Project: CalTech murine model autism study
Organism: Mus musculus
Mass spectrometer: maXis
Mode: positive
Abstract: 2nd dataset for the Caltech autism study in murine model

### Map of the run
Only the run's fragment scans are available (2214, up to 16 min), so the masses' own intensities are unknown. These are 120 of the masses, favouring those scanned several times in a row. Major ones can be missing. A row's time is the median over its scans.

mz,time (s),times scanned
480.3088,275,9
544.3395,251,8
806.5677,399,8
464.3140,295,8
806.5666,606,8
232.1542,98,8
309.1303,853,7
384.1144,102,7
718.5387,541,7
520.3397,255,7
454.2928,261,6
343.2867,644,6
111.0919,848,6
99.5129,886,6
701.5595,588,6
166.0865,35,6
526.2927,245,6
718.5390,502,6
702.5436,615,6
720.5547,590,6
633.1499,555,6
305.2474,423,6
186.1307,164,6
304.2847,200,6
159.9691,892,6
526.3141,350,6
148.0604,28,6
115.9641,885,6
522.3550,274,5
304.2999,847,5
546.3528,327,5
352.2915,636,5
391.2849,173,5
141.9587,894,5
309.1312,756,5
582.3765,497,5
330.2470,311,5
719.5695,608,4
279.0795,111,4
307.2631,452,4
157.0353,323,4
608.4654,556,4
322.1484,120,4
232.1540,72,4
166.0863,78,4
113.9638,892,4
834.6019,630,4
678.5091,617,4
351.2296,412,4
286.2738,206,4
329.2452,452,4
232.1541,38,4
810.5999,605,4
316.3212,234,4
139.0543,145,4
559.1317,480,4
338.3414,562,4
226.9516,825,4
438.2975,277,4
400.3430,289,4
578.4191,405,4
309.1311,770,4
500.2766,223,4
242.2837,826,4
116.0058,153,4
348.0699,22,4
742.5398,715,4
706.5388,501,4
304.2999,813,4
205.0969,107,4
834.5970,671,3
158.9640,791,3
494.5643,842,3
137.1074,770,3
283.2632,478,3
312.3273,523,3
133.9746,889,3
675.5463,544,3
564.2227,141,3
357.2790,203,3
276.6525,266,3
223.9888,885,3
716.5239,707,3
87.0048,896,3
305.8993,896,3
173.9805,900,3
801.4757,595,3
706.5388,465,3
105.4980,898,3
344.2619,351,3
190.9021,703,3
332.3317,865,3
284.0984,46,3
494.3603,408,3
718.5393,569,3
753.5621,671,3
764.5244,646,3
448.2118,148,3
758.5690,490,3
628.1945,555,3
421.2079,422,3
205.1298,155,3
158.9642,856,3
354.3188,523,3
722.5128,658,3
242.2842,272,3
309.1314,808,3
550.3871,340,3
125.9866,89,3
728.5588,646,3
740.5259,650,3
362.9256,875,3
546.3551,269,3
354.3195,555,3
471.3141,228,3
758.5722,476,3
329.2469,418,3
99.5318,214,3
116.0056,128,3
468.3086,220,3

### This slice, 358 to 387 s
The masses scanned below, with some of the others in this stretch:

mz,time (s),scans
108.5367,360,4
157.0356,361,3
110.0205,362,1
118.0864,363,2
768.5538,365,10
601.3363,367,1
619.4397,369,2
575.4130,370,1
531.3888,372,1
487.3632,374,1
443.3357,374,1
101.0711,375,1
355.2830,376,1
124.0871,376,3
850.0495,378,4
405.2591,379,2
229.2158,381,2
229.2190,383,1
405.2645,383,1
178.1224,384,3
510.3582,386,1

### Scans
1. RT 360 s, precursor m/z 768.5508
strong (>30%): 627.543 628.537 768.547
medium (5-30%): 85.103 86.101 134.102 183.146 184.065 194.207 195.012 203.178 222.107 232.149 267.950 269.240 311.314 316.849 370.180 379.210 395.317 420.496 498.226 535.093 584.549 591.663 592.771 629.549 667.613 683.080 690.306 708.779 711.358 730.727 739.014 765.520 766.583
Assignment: Ion formula probably C43H79NO8P+.
Assigned peaks: m/z 203.178 C15H23+; m/z 627.543 C38H76O4P+; m/z 628.537 C37H75NO4P+; m/z 768.547 C43H79NO8P+ precursor

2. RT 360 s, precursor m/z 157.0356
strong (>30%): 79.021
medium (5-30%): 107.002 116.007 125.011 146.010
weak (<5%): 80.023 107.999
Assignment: Ion formula probably C4H13O2S2+.
Assigned peaks: m/z 79.021 C2H7OS+ (loss of C2H6OS)

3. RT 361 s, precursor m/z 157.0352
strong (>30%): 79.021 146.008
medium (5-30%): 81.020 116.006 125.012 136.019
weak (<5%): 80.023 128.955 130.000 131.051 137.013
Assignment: Ion formula probably C4H13O2S2+.
Assigned peaks: m/z 79.021 C2H7OS+ (loss of C2H6OS)

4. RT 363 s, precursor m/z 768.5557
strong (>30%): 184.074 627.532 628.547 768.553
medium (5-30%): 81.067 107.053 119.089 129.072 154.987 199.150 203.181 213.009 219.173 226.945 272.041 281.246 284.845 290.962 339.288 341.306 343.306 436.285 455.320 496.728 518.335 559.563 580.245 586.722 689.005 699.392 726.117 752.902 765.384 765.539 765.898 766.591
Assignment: Ion formula C43H79NO8P+; adduct and structure open.
Assigned peaks: m/z 219.173 C15H23O+; m/z 281.246 C18H33O2+; m/z 339.288 C21H39O3+; m/z 341.306 C21H41O3+; m/z 627.532 C41H71O4+; m/z 768.553 C43H79NO8P+ precursor

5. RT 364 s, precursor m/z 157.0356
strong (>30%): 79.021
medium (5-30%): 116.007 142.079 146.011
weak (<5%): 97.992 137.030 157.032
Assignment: Ion formula probably C4H13O2S2+.
Assigned peaks: m/z 79.021 C2H7OS+ (loss of C2H6OS)

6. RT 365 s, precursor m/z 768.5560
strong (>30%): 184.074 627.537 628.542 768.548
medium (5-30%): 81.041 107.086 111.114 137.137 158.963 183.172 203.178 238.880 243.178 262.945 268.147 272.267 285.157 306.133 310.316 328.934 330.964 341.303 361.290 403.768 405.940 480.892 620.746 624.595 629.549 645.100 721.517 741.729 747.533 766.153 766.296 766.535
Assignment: Ion formula C43H79NO8P+; adduct and structure open.
Assigned peaks: m/z 107.086 C8H11+; m/z 203.178 C15H23+; m/z 306.133 C16H20NO5+; m/z 341.303 C21H41O3+; m/z 361.290 C27H37+; m/z 627.537 C41H71O4+; m/z 629.549 C41H73O4+; m/z 721.517 C42H74O7P+ (loss of CH5NO); m/z 768.548 C43H79NO8P+ precursor

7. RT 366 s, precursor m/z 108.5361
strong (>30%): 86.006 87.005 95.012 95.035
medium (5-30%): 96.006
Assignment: Unassigned.

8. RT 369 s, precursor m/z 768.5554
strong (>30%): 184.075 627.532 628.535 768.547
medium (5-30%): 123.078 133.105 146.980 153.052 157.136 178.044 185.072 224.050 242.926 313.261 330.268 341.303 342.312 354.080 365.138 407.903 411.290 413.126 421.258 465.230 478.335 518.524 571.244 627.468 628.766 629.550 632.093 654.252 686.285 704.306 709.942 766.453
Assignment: Ion formula C43H79NO8P+; adduct and structure open.
Assigned peaks: m/z 341.303 C21H41O3+; m/z 411.290 C27H39O3+; m/z 627.532 C41H71O4+; m/z 629.550 C41H73O4+; m/z 768.547 C43H79NO8P+ precursor

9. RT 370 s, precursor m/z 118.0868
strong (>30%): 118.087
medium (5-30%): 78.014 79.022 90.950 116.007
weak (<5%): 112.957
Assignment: Ion formula probably C5H12NO2+.

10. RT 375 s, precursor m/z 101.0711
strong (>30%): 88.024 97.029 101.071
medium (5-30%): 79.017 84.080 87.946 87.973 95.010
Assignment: C4H9N2O+; most likely C4H8N2O as [M+H]+. No structure assigned. Some main peaks are unassigned, so the spectrum may be mixed.

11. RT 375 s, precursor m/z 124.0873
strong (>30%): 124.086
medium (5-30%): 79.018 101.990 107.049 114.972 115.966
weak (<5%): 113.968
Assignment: Ion formula probably C6H10N3+. This scan alone may not settle the call.

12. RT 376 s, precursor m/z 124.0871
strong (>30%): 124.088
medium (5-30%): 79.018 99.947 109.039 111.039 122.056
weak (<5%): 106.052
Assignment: Ion formula probably C6H10N3+.

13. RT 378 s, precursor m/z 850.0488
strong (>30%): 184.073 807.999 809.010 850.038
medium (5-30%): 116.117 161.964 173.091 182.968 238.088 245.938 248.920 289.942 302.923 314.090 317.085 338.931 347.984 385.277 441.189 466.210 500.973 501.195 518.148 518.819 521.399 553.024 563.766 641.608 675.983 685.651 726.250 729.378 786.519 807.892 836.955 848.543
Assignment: Neutral losses: C3H6 to 807.999. Fragments with one fitting formula: 173.091 C7H13N2O3+, 116.117 C5H14N3+.

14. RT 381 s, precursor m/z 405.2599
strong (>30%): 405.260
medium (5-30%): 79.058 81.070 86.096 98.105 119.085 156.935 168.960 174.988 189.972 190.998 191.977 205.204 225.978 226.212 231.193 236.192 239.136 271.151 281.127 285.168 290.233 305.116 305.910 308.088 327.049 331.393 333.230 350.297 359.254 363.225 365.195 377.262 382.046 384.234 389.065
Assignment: Neutral losses: CH2O2 to 359.254. Fragments with one fitting formula: 119.085 C9H11+, 86.096 C5H12N+, 81.070 C6H9+. Commonly read as 86.096 (leucine or isoleucine immonium), though other structures fit.

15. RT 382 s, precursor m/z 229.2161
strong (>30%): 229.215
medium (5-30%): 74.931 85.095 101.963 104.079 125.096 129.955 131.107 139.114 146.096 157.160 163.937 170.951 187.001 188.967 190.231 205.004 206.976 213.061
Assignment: Ion formula C14H29O2+; adduct and structure open. This scan alone may not settle the call.

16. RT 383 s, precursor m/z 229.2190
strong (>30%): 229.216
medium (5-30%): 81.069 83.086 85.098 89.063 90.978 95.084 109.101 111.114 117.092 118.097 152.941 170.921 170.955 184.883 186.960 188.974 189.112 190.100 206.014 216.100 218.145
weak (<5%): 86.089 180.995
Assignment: Fragments with one fitting formula: 117.092 C6H13O2+.

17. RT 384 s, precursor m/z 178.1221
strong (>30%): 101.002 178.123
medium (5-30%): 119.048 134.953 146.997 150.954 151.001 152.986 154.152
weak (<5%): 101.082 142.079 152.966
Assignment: Ion formula C11H16NO+; adduct and structure open. This scan alone may not settle the call.

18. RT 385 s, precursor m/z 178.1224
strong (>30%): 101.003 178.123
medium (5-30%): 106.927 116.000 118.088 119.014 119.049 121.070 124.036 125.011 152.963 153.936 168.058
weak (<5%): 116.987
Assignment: Ion formula C11H16NO+; adduct and structure open. This scan alone may not settle the call.

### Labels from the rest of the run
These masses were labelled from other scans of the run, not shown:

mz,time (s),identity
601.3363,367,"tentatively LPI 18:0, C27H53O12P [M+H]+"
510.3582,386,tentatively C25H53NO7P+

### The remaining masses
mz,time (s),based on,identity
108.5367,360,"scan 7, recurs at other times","unlabelled (perhaps background, or a peak's tail)"
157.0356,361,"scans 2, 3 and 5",tentatively C4H13O2S2+
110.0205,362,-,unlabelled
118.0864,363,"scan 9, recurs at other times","tentatively C5H12NO2+ (perhaps background, or a peak's tail)"
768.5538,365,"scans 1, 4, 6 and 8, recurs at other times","tentatively C43H79NO8P+ (perhaps background, or a peak's tail)"
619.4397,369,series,"likely an ethoxylated polymer, one of a series 44.026 Da apart in neutral mass"
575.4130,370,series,"likely an ethoxylated polymer, one of a series 44.026 Da apart in neutral mass"
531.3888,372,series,"likely an ethoxylated polymer, one of a series 44.026 Da apart in neutral mass"
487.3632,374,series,"likely an ethoxylated polymer, one of a series 44.026 Da apart in neutral mass"
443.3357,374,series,"likely an ethoxylated polymer, one of a series 44.026 Da apart in neutral mass"
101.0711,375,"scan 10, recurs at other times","probably C4H8N2O [M+H]+ (the spectrum may be mixed) (perhaps background, or a peak's tail)"
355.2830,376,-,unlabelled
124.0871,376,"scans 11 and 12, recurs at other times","tentatively C6H10N3+ (perhaps background, or a peak's tail)"
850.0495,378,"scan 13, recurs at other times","unlabelled (perhaps background, or a peak's tail)"
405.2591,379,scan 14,unlabelled
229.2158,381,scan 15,probably C14H29O2+
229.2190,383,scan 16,unlabelled
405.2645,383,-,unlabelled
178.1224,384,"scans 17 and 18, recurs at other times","probably C11H16NO+ (perhaps background, or a peak's tail)"